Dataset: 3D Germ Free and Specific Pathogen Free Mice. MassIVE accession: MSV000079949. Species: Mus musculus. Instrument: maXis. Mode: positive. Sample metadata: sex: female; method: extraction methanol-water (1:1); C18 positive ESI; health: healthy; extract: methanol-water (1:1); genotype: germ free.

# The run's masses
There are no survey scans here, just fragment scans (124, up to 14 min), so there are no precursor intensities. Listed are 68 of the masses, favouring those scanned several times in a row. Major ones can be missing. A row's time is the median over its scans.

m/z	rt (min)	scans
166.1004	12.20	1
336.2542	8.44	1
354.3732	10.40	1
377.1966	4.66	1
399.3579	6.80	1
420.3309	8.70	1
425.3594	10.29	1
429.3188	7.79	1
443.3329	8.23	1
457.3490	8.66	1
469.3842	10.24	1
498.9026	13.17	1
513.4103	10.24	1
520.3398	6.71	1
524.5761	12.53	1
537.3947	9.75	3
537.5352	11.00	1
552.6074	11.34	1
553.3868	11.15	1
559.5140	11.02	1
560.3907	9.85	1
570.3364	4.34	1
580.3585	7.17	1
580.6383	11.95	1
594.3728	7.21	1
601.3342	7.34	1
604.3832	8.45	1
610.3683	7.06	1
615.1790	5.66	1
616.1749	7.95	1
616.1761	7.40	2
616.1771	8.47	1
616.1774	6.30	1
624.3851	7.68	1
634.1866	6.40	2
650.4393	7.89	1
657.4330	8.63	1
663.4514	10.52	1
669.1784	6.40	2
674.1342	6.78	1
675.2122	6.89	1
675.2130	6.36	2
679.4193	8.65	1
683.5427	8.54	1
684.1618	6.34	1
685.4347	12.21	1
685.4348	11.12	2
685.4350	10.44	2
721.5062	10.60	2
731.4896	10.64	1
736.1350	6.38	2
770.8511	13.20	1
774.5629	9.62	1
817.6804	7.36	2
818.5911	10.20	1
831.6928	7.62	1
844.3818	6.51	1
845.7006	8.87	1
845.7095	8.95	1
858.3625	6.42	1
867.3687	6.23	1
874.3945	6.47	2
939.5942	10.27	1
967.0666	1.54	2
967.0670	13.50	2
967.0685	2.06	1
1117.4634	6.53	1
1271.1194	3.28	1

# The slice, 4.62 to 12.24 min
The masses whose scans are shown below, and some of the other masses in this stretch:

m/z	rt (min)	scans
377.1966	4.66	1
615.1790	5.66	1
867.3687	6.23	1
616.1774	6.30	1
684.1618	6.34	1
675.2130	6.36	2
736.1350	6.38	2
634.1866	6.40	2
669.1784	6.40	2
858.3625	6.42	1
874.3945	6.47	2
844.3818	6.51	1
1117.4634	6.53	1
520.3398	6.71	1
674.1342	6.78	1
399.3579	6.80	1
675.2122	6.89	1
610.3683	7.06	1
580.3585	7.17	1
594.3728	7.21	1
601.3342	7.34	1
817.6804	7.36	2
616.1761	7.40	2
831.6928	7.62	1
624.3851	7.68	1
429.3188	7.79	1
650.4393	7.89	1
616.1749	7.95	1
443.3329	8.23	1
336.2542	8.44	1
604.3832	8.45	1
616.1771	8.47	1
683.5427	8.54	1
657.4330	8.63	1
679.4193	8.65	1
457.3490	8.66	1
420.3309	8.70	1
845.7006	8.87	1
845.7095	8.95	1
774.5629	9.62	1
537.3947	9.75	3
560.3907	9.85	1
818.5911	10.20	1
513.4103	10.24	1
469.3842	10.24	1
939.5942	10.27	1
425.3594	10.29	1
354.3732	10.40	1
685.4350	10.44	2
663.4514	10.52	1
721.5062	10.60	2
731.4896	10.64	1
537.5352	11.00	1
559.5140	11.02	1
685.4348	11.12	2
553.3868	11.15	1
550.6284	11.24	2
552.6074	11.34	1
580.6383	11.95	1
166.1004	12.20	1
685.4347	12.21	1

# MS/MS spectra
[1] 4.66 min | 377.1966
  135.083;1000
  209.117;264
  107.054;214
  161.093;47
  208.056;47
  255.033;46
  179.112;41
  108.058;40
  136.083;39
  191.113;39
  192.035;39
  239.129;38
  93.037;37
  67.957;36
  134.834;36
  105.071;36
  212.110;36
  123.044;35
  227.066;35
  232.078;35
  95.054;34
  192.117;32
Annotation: Best ion formula, uncertain: C21H29O6+. A better scan would help confirm this. Some main peaks are unassigned, so the spectrum may be mixed.

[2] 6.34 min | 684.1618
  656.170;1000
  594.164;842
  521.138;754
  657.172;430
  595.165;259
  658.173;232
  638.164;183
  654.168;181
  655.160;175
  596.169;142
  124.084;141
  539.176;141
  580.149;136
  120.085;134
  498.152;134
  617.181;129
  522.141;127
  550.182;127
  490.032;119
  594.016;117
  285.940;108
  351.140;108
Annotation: Neutral losses: CO to 656.170.

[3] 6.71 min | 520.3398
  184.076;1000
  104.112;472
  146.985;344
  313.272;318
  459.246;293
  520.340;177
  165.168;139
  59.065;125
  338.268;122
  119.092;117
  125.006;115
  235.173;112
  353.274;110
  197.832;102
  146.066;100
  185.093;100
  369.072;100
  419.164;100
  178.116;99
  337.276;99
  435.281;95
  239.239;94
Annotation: Probably LPC 18:2, C26H50NO7P, as [M+H]+.

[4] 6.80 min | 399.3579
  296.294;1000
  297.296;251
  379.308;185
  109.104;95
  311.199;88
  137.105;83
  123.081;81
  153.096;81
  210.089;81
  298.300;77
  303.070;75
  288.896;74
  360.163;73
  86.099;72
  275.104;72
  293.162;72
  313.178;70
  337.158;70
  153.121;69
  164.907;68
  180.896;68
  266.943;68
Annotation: C23H47N2O3+; most likely C23H46N2O3 as [M+H]+. No structure assigned. (p = 0.79). Likely class: Carboxylic acids and derivatives.
Assigned peaks: 123.081 C8H11O+; 296.294 C19H38NO+
Chance of each structure for C23H46N2O3 [M+H]+: pendecamaine, CCCCCCCCCCCCCCCC(=O)NCCC[N+](C)(C)CC(=O)[O-]: 49%; other: 51%

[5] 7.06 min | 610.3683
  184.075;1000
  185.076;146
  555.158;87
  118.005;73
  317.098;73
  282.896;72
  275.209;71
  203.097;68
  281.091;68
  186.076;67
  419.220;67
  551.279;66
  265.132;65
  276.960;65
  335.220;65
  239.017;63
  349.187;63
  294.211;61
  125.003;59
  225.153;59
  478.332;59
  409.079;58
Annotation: A weak lead: PC 21:1;O2, C29H56NO10P, [M+H]+. (p = 0.57).
Assigned peaks: 184.075 C12H10NO+; 317.098 C10H22O9P+; 335.220 C20H31O4+; 419.220 C20H36O7P+; 478.332 C24H49NO6P+

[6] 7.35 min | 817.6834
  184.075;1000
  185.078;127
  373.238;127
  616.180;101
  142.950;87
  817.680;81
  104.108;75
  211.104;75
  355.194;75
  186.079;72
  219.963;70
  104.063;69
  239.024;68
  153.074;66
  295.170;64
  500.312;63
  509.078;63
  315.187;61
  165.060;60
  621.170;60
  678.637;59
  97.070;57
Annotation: A weak lead: PC O-38:2, C46H90NO7P, [M+NH4]+. A better scan would help confirm this. (p = 0.70).
Assigned peaks: 104.108 C5H14NO+; 184.075 C12H10NO+; 295.170 C20H23O2+; 678.637 C43H84NO4+; 817.680 precursor

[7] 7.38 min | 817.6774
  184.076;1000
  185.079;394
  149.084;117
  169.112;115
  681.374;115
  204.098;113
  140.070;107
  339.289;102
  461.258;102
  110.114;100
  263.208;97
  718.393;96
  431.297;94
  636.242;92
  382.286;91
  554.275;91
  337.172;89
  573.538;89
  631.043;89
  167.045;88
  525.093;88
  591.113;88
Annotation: C46H94N2O7P+; most likely C46H90NO7P as [M+NH4]+. No structure assigned. (p = 0.75). Likely class: Glycerophospholipids.
Assigned peaks: 140.070 C7H10NO2+; 167.045 C7H7N2O3+; 184.076 C12H10NO+; 339.289 C21H39O3+; 573.538 C35H74O3P+

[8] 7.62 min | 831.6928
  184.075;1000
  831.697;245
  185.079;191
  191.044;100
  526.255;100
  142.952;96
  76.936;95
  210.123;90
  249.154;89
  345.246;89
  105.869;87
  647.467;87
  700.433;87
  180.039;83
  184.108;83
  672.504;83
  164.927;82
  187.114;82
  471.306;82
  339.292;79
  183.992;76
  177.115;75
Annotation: A weak lead: SM 42:0;O4, C47H97N2O8P, [M+H-H2O]+. (p = 0.58).
Assigned peaks: 142.952 C4O4P+; 184.075 C12H10NO+; 191.044 C9H7N2O3+; 831.697 precursor

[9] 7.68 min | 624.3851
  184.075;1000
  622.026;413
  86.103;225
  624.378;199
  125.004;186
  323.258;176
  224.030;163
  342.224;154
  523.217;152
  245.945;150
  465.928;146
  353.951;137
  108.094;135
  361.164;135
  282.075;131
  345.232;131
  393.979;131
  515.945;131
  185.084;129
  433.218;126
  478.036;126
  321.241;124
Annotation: Best ion formula, uncertain: C30H59NO10P+.

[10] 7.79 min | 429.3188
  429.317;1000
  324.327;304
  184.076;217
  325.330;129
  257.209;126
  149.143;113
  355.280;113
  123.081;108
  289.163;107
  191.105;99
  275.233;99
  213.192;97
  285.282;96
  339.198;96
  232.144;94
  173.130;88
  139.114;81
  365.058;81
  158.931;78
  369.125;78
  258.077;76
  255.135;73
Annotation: Not annotated.

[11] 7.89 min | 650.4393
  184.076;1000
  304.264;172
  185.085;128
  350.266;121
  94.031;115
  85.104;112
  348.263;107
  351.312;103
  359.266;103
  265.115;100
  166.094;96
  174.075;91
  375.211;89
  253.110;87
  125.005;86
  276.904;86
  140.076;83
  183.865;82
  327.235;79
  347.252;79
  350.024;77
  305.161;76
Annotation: Probably PC 25:1;O, C33H64NO9P, as [M+H]+. (p = 0.75).
Assigned peaks: 174.075 C7H12NO4+; 184.076 C12H10NO+; 185.085 C12H11NO+•; 304.264 C20H34NO+

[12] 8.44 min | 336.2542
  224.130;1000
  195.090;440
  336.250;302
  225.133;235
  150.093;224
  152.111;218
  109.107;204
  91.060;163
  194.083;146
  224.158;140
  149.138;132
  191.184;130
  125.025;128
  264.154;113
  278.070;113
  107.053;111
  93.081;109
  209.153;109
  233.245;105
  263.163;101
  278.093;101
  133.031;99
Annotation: Best ion formula, uncertain: C20H34NO3+. Some main peaks are unassigned, so the spectrum may be mixed.

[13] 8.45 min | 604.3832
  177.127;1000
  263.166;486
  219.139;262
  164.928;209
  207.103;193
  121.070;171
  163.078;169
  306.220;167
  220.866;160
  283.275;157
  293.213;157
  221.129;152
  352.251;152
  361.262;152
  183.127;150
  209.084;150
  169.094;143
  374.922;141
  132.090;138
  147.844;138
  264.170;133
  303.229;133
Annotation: Tentatively Cc1cc(CCC(=O)OCCOCCOCCOC(=O)CCc2cc(C)c(O)c(C(C)(C)C)c2)cc(C(C)(C)C)c1O (C34H50O8, [M+NH4]+). (p = 0.52). Likely class: Benzene and substituted derivatives.
Assigned peaks: 177.127 C12H17O+; 207.103 C12H15O3+; 209.084 C14H11NO+•; 219.139 C14H19O2+; 263.166 C16H23O3+; 293.213 C21H27N+•; 306.220 C22H28N+; 361.262 C22H35NO3+•
Chance of each structure for C34H50O8 [M+NH4]+: Cc1cc(CCC(=O)OCCOCCOCCOC(=O)CCc2cc(C)c(O)c(C(C)(C)C)c2)cc(C(C)(C)C)c1O: 52%; other: 48%

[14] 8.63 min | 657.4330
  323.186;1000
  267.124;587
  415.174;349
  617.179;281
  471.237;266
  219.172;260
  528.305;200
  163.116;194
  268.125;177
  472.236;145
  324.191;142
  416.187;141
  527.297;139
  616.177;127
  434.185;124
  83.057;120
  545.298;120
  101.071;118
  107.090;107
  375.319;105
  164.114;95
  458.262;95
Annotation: Tentatively CC(C)(C)c1cc(CCC(=O)OCC(CO)(CO)COC(=O)CCc2cc(C(C)(C)C)c(O)c(C(C)(C)C)c2)cc(C(C)(C)C)c1O (C39H60O8, [M+H]+). (p = 0.57). Likely class: Benzene and substituted derivatives. A better scan would help confirm this.
Assigned peaks: 267.124 C14H19O5+; 323.186 C18H27O5+; 415.174 C23H27O7+; 471.237 C27H35O7+; 527.297 C31H43O7+; 528.305 C31H44O7+•
Chance of each structure for C39H60O8 [M+H]+: CC(C)(C)c1cc(CCC(=O)OCC(CO)(CO)COC(=O)CCc2cc(C(C)(C)C)c(O)c(C(C)(C)C)c2)cc(C(C)(C)C)c1O: 57%; CC(C)(C)c1cc(CCC(=O)OCC(C)(COC(=O)CCc2cc(C(C)(C)C)c(O)c(C(C)(C)C)c2)C(O)O)cc(C(C)(C)C)c1O: 5%; other: 38%

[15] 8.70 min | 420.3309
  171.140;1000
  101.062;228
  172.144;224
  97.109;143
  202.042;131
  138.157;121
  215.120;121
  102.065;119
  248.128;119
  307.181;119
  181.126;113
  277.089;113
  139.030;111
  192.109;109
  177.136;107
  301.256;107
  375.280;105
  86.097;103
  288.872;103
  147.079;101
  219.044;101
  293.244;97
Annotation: No confident match or formula.

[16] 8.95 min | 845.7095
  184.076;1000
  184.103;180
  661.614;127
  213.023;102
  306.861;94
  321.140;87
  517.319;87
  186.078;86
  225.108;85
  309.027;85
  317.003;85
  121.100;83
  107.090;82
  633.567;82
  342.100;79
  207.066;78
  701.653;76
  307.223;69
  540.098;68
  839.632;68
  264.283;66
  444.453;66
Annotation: Probably PC O-40:2, C48H94NO7P, as [M+NH4]+. (p = 0.75).
Assigned peaks: 121.100 C9H13+; 184.076 C12H10NO+; 207.066 C11H11O4+; 661.614 C43H81O4+

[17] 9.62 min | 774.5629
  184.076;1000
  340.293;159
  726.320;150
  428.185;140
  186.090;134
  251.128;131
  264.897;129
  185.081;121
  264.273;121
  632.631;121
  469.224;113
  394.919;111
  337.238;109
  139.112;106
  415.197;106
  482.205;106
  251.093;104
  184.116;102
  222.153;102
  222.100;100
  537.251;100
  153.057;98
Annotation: C42H81NO9P+; most likely C42H80NO9P as [M+H]+. No structure assigned. (p = 0.76). Likely class: Glycerophospholipids.
Assigned peaks: 139.112 C9H15O+; 184.076 C12H10NO+; 186.090 C5H17NO4P+; 251.093 C13H15O5+; 251.128 C14H19O4+; 337.238 C20H33O4+

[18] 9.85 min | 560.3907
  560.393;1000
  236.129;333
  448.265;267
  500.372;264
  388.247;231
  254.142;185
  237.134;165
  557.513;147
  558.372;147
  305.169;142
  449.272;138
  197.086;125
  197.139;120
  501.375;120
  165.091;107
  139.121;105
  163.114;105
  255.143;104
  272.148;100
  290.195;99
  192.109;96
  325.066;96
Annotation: Best ion formula, uncertain: C31H55NNaO6+. A better scan would help confirm this.

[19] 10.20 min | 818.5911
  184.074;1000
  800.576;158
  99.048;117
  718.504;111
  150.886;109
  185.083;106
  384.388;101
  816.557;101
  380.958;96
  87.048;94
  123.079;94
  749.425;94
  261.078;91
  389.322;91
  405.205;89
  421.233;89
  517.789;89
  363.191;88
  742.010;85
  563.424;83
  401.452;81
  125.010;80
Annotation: A weak lead: PC 36:2;O2, C44H84NO10P, [M+H]+. (p = 0.58).
Assigned peaks: 184.074 C5H15NO4P+; 185.083 C12H11NO+•; 363.191 C17H32O6P+; 389.322 C29H41+; 421.233 C20H38O7P+; 718.504 C38H73NO9P+; 800.576 C44H83NO9P+ (loss of H2O)

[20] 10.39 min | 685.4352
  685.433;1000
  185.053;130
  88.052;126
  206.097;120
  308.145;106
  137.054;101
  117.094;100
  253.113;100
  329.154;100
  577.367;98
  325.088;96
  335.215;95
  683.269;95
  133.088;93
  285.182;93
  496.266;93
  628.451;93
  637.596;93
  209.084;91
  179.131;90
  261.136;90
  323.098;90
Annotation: Best ion formula, uncertain: C42H63NaO4P+. This ion alone may not settle the call.

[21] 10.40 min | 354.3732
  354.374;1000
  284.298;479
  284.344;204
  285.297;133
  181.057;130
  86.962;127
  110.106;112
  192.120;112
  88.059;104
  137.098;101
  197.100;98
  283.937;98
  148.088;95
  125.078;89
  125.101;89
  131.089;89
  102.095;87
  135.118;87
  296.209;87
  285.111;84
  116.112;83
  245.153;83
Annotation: Ion formula C23H48NO+; adduct and structure open. A better scan would help confirm this.

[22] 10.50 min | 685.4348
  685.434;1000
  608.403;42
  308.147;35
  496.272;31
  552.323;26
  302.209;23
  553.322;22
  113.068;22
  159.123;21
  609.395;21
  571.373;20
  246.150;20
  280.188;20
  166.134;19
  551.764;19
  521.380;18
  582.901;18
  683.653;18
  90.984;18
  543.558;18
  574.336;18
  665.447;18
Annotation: Best ion formula, uncertain: C42H63NaO4P+. This ion alone may not settle the call.

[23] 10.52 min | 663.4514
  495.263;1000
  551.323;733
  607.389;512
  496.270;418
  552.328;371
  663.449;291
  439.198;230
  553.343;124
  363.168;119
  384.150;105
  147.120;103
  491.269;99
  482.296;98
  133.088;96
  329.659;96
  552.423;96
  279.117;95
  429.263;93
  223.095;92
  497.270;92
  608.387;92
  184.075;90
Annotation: Ion formula C42H64O4P+; adduct and structure open. A better scan would help confirm this.

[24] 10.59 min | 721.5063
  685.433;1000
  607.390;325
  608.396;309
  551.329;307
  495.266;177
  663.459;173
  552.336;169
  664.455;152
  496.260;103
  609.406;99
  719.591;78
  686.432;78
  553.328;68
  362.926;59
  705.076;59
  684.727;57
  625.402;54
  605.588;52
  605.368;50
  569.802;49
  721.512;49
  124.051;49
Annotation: Best ion formula, uncertain: C44H70N2O4P+. This ion alone may not settle the call. (p = 0.81).
Assigned peaks: 495.266 C30H40O4P+; 496.260 C29H39NO4P+; 551.329 C34H48O4P+; 552.336 C34H49O4P+•; 607.390 C38H56O4P+; 608.396 C38H57O4P+•; 609.406 C38H58O4P+; 721.512 precursor

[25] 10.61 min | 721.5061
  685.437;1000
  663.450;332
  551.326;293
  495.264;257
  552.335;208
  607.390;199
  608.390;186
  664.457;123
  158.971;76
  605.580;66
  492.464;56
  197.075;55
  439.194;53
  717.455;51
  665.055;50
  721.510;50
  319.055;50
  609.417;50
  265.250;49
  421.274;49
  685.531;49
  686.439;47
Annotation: Best ion formula, uncertain: C44H70N2O4P+. This ion alone may not settle the call.

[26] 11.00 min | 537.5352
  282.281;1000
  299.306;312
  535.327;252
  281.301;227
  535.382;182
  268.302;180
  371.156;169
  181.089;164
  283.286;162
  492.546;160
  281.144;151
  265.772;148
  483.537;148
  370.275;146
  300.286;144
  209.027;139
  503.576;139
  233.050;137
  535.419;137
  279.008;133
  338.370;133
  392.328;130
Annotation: Best ion formula, uncertain: C34H69N2O2+. Some main peaks are unassigned, so the spectrum may be mixed.

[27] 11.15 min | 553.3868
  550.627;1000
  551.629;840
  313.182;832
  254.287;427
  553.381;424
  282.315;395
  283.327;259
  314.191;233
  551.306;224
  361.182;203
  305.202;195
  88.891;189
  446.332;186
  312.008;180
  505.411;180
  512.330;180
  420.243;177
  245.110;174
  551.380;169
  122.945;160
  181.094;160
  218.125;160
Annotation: Best ion formula, uncertain: C33H54NaO5+. A better scan would help confirm this. Some main peaks are unassigned, so the spectrum may be mixed.

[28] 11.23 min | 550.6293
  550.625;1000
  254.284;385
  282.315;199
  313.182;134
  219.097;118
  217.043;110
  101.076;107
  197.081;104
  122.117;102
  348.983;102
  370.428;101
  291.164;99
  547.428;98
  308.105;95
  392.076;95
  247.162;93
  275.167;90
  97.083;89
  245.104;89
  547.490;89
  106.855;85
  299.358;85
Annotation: Best ion formula, uncertain: C38H80N+. A better scan would help confirm this.

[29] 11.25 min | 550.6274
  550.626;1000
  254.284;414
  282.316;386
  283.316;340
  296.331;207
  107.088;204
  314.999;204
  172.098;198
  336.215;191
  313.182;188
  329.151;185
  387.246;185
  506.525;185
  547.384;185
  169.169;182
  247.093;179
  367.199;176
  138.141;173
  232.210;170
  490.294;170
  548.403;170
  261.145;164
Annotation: Best ion formula, uncertain: C38H80N+. Some main peaks are unassigned, so the spectrum may be mixed.

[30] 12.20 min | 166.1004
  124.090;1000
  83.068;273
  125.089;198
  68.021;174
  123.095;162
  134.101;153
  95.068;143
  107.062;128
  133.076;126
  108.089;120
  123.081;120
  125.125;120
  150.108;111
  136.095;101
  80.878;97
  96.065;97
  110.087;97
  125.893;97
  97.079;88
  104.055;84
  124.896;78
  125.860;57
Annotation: Neutral losses: C2H2O to 124.090, HNCO to 123.095.

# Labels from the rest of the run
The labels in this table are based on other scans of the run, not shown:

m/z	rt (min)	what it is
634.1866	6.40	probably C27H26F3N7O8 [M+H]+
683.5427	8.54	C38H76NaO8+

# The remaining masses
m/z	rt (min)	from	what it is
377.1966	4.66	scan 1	tentatively C21H29O6+ (the spectrum may be mixed)
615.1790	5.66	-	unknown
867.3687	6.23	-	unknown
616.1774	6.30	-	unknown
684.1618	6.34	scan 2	unknown
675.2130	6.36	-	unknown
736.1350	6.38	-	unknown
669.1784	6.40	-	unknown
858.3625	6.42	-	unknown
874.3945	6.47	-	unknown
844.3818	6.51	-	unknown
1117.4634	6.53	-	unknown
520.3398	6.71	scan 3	likely LPC 18:2, C26H50NO7P [M+H]+
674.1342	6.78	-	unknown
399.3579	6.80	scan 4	probably C23H46N2O3 [M+H]+
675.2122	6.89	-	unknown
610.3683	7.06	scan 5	tentatively PC 21:1;O2, C29H56NO10P [M+H]+
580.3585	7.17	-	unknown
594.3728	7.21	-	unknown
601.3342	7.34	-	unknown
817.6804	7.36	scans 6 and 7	tentatively PC O-38:2, C46H90NO7P [M+NH4]+
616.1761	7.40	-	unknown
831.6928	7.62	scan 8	tentatively SM 42:0;O4, C47H97N2O8P [M+H-H2O]+
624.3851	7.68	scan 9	tentatively C30H59NO10P+
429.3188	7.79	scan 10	unknown
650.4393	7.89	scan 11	likely PC 25:1;O, C33H64NO9P [M+H]+
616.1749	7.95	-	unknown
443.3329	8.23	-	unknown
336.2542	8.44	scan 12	tentatively C20H34NO3+ (the spectrum may be mixed)
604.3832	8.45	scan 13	tentatively Cc1cc(CCC(=O)OCCOCCOCCOC(=O)CCc2cc(C)c(O)c(C(C)(C)C)c2)cc(C(C)(C)C)c1O, C34H50O8 [M+NH4]+, usually a lab contaminant
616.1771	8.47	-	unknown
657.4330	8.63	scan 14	tentatively CC(C)(C)c1cc(CCC(=O)OCC(CO)(CO)COC(=O)CCc2cc(C(C)(C)C)c(O)c(C(C)(C)C)c2)cc(C(C)(C)C)c1O, C39H60O8 [M+H]+, usually a lab contaminant
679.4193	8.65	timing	probably [M+Na]+ of the molecule that gives 657.4330 (C39H60O8), usually a lab contaminant
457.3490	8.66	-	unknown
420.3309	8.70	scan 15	unknown
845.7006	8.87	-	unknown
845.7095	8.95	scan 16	likely PC O-40:2, C48H94NO7P [M+NH4]+
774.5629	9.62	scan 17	probably C42H80NO9P [M+H]+
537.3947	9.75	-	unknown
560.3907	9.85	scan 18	tentatively C31H55NNaO6+
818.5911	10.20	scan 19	tentatively PC 36:2;O2, C44H84NO10P [M+H]+
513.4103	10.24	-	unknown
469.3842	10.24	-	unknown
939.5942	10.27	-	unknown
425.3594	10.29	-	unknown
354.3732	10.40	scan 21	probably C23H48NO+
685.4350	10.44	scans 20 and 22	tentatively C42H63NaO4P+
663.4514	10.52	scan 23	probably C42H64O4P+
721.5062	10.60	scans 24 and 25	tentatively C44H70N2O4P+
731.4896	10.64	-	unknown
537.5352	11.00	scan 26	tentatively C34H69N2O2+ (the spectrum may be mixed)
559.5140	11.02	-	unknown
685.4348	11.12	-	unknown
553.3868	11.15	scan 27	tentatively C33H54NaO5+ (the spectrum may be mixed)
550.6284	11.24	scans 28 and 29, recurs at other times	tentatively C38H80N+ (perhaps background, or a peak's tail)
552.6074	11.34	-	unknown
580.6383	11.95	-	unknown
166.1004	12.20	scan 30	unknown
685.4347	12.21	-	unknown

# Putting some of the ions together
- At 8.63 min, 2 masses probably come from one molecule, tentatively CC(C)(C)c1cc(CCC(=O)OCC(CO)(CO)COC(=O)CCc2cc(C(C)(C)C)c(O)c(C(C)(C)C)c2)cc(C(C)(C)C)c1O (C39H60O8), usually a lab contaminant: 657.4330 [M+H]+ and 679.4193 [M+Na]+.